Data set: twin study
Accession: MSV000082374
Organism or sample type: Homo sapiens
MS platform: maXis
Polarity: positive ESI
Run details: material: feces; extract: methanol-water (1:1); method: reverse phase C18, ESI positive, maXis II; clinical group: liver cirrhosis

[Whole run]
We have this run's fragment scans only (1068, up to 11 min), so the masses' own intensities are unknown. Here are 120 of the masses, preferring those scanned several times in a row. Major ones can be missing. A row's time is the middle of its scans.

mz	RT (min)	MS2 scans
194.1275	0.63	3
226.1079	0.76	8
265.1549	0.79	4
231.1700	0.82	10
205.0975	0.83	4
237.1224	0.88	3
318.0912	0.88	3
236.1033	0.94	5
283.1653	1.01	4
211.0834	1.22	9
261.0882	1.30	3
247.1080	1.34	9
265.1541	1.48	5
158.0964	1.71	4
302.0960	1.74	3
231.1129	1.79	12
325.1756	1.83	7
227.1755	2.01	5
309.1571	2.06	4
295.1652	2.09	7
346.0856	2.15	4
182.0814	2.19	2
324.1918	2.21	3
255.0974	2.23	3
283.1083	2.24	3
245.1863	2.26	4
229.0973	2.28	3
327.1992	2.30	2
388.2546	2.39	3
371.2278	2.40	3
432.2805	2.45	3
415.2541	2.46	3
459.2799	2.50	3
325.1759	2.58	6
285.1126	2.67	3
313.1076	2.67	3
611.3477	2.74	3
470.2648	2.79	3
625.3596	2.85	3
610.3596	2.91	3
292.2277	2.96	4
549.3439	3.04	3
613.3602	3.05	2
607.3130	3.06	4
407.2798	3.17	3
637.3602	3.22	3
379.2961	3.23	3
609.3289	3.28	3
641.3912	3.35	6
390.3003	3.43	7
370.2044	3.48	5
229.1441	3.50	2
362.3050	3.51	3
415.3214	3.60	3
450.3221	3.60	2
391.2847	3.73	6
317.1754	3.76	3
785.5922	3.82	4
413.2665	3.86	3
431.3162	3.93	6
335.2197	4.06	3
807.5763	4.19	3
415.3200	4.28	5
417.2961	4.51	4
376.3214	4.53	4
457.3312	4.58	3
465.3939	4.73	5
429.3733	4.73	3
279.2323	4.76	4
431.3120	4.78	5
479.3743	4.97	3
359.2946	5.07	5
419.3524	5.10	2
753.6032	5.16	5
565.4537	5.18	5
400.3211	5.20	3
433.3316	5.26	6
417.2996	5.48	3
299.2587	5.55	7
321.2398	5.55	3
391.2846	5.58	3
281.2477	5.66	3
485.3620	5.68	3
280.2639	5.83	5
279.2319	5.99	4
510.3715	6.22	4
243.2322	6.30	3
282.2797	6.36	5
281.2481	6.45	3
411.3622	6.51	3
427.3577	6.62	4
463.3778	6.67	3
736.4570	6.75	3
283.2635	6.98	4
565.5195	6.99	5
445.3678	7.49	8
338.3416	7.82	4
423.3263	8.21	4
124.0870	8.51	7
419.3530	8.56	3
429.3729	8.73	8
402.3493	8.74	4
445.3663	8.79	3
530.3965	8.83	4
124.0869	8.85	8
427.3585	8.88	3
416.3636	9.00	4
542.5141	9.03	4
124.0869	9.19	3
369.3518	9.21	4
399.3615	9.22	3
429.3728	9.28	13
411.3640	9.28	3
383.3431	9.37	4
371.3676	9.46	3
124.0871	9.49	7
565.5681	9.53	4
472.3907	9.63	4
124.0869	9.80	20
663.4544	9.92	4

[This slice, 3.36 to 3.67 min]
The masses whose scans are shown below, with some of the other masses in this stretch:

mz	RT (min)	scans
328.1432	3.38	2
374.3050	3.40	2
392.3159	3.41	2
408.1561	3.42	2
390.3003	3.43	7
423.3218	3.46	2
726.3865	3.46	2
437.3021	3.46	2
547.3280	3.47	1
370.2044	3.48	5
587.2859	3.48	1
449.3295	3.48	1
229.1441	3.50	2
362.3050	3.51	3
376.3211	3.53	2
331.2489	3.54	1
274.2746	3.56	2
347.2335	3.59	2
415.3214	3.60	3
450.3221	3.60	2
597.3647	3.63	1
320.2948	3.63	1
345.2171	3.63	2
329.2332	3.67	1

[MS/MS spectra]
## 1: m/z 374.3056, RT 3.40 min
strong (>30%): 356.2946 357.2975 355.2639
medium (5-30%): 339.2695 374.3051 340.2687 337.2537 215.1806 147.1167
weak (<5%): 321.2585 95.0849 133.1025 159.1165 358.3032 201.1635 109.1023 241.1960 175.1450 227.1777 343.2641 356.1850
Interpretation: Composition C24H40NO2+; not identified further. Likely class: Steroids and steroid derivatives.
Fragment ions: 374.3051 C24H40NO2+ (precursor) | 356.2946 C24H38NO+ (loss of H2O) | 339.2695 C24H35O+ (loss of H2O + NH3) | 321.2585 C24H33+ (loss of 2 H2O + NH3) | 147.1167 C11H15+ | 95.0849 C7H11+

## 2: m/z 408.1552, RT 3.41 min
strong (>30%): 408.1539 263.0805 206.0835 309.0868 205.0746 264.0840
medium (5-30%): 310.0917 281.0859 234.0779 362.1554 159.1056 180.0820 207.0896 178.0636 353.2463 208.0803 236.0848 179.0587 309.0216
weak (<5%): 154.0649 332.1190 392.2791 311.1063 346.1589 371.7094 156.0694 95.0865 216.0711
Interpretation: C22H22N3O5+; most likely C22H21N3O5 as [M+H]+. No structure assigned. This scan alone may not settle the call.
Ranked candidates for C22H21N3O5 [M+H]+: CC(C)C(NC(=O)c1cc2c([nH]c3ccccc32)c(-c2ccc(CO)o2)n1)C(=O)O (in silico) (0.21) | other (0.79)
Fragment ions: 408.1539 C22H22N3O5+ (precursor) | 309.0868 C17H13N2O4+ (loss of C5H9NO) | 263.0805 C16H11N2O2+ | 234.0779 C15H10N2O+• | 206.0835 C14H10N2+• | 154.0649 C11H8N+ | 95.0865 C7H11+

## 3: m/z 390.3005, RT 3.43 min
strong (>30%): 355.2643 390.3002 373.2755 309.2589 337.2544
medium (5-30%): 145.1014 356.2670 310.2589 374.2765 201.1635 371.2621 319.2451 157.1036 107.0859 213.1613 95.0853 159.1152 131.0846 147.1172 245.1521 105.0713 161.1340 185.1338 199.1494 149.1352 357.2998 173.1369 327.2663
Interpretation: Composition C24H40NO3+; not identified further.
Fragment ions: 390.3002 C24H40NO3+ (precursor) | 373.2755 C24H37O3+ (loss of NH3) | 355.2643 C24H35O2+ (loss of H2O + NH3) | 337.2544 C24H33O+ (loss of 2 H2O + NH3) | 309.2589 C23H33+ | 201.1635 C15H21+ | 147.1172 C11H15+ | 145.1014 C11H13+ | 131.0846 C10H11+ | 107.0859 C8H11+ | 95.0853 C7H11+

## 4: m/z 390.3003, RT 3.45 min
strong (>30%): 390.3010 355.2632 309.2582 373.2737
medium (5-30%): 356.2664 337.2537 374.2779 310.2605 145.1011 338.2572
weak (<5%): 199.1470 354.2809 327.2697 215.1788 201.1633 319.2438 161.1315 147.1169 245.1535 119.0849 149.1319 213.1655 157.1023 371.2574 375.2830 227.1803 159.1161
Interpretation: Composition C24H40NO3+; not identified further.
Fragment ions: 390.3010 C24H40NO3+ (precursor) | 373.2737 C24H37O3+ (loss of NH3) | 355.2632 C24H35O2+ (loss of H2O + NH3) | 354.2809 C24H36NO+ (loss of 2 H2O) | 337.2537 C24H33O+ (loss of 2 H2O + NH3) | 327.2697 C23H35O+ (loss of CH5NO2) | 309.2582 C23H33+ | 245.1535 C16H21O2+ | 215.1788 C16H23+ | 201.1633 C15H21+ | 147.1169 C11H15+ | 145.1011 C11H13+

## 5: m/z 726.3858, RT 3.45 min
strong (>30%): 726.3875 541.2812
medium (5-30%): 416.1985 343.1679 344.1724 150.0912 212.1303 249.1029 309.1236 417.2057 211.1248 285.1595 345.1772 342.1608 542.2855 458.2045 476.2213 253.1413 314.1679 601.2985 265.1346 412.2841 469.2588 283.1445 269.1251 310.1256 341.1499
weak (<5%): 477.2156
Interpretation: Tentative composition C41H52N5O7+.
Fragment ions: 726.3875 C41H52N5O7+ (precursor) | 541.2812 C32H37N4O4+ | 476.2213 C32H30NO3+ | 458.2045 C22H28N5O6+ | 417.2057 C27H29O4+ | 412.2841 C26H38NO3+ | 344.1724 C17H22N5O3+ | 342.1608 C22H20N3O+ | 341.1499 C19H21N2O4+ | 314.1679 C9H24N5O7+ | 309.1236 C18H17N2O3+ | 285.1595 C17H21N2O2+ | 283.1445 C17H19N2O2+ | 269.1251 C11H17N4O4+ | 265.1346 C17H17N2O+ | 253.1413 C12H19N3O3+• | 249.1029 C16H13N2O+ | 212.1303 C14H16N2+• | 150.0912 C9H12NO+

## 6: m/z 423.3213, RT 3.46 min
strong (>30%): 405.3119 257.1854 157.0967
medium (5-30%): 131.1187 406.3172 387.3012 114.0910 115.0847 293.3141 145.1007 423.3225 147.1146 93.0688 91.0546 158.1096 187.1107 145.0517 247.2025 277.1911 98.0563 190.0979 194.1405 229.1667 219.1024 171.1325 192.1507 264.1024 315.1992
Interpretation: Tentative composition C24H43N2O4+.
Fragment ions: 423.3225 C24H43N2O4+ (precursor) | 405.3119 C24H41N2O3+ (loss of H2O) | 387.3012 C24H39N2O2+ (loss of 2 H2O) | 277.1911 C16H25N2O2+ | 257.1854 C13H25N2O3+ | 247.2025 C12H27N2O3+ | 219.1024 C13H15O3+ | 157.0967 C7H13N2O2+ | 145.1007 C11H13+ | 131.1187 C6H15N2O+ | 114.0910 C6H12NO+ | 91.0546 C7H7+

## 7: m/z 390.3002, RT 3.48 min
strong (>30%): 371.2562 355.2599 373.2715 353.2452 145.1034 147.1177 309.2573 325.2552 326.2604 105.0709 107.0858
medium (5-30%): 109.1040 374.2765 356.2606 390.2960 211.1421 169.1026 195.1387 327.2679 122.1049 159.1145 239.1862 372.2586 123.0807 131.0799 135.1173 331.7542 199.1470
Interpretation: Tentative composition C24H40NO3+.

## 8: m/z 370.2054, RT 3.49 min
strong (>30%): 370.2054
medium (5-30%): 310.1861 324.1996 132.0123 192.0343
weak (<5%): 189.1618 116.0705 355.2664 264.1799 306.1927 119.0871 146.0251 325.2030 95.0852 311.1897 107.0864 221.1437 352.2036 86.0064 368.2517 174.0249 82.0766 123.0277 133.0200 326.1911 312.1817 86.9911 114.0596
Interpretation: Tentative composition C19H32NO4S+. This scan alone may not settle the call.

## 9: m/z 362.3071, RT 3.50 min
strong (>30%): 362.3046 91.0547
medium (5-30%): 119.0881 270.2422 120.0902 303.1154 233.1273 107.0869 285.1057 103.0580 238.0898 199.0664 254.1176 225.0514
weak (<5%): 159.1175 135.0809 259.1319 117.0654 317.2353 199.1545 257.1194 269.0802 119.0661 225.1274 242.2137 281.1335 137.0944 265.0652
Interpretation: Composition C23H40NO2+; not identified further. This scan alone may not settle the call.

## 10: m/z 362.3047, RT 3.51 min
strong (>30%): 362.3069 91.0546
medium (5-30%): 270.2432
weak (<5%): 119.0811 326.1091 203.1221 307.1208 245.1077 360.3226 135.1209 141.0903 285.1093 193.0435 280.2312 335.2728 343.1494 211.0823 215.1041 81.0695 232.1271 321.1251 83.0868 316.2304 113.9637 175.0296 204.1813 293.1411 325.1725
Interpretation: Composition C23H40NO2+; not identified further.
Fragment ions: 362.3069 C23H40NO2+ (precursor) | 270.2432 C16H32NO2+ (loss of C7H8) | 141.0903 C8H13O2+ | 91.0546 C7H7+ | 81.0695 C6H9+

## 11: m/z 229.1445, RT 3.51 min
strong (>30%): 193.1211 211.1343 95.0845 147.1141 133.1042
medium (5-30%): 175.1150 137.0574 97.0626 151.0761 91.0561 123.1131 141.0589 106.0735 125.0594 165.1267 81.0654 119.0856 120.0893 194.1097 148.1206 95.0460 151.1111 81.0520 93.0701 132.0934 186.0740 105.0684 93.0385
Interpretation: Composition C12H21O4+; not identified further. This scan alone may not settle the call.

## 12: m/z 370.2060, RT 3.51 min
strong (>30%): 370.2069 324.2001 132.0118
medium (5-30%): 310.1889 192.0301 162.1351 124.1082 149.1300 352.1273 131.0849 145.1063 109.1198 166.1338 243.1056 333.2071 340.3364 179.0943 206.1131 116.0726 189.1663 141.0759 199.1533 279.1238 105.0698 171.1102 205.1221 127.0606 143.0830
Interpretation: Tentative composition C19H32NO4S+. This scan alone may not settle the call.

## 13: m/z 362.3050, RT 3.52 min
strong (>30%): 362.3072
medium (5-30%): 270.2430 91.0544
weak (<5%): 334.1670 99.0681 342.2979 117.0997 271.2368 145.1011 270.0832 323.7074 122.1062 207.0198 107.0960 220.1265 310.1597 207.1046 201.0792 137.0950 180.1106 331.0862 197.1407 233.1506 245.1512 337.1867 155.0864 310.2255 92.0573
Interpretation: Composition C23H40NO2+; not identified further.

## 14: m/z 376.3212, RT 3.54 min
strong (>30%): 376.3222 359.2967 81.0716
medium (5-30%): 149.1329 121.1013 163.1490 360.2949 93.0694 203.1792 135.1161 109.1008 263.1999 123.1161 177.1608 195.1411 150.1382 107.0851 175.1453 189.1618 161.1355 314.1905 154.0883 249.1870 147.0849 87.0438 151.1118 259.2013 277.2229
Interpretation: Composition C24H42NO2+; not identified further.

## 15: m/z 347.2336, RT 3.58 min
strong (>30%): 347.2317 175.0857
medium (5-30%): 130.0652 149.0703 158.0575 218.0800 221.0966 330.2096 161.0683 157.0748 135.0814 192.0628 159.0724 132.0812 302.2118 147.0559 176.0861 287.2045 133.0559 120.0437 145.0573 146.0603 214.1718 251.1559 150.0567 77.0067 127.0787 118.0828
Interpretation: Tentative composition C20H31N2O3+.

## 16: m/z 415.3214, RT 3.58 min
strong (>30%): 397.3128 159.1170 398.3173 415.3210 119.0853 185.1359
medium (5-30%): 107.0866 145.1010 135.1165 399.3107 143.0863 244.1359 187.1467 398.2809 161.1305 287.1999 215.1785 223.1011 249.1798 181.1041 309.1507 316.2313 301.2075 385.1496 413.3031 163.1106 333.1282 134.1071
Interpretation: Composition C27H43O3+; not identified further.

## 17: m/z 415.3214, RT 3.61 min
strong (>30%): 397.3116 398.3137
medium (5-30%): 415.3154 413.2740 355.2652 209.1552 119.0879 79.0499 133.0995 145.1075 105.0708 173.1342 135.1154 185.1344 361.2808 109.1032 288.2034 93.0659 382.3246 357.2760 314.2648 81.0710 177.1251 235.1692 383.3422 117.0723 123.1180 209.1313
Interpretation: Tentative composition C27H43O3+.

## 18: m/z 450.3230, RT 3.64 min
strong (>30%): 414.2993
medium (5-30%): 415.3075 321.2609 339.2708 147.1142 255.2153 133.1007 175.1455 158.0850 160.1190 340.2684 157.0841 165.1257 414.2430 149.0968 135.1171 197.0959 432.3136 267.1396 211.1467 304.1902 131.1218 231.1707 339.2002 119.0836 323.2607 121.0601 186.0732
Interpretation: Composition C26H44NO5+; not identified further. Likely class: Steroids and steroid derivatives.
Ranked candidates for C26H43NO5 [M+H]+: glycodeoxycholic acid, CC(CCC(=O)NCC(=O)O)C1CCC2C3CCC4CC(O)CCC4(C)C3CC(O)C12C (0.26) | Glycohyodeoxycholic acid, CC(CCC(=O)NCC(=O)O)C1CCC2C3CC(O)C4CC(O)CCC4(C)C3CCC12C (0.04) | other (0.70)
Fragment ions: 415.3075 C26H41NO3+• | 414.2993 C26H40NO3+ (loss of 2 H2O) | 304.1902 C18H26NO3+ | 197.0959 C14H13O+ | 149.0968 C10H13O+ | 135.1171 C10H15+ | 133.1007 C10H13+

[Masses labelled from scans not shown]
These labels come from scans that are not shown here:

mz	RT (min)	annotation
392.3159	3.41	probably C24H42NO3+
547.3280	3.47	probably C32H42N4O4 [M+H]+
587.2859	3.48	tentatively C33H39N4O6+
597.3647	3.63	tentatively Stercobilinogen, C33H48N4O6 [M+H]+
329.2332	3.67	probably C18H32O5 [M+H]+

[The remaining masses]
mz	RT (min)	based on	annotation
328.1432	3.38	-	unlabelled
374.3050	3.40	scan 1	C24H40NO2+
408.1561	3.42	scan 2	probably C22H21N3O5 [M+H]+
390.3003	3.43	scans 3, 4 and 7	C24H40NO3+
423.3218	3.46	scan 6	tentatively C24H43N2O4+
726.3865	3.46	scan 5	tentatively C41H52N5O7+
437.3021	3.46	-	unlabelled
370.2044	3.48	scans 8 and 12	tentatively C19H32NO4S+
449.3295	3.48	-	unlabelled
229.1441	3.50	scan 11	probably C12H21O4+
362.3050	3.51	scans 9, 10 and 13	probably C23H40NO2+
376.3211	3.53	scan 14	probably C24H42NO2+
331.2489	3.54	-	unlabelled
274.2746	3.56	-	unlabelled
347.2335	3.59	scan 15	tentatively C20H31N2O3+
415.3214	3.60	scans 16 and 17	probably C27H43O3+
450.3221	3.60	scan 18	C26H44NO5+
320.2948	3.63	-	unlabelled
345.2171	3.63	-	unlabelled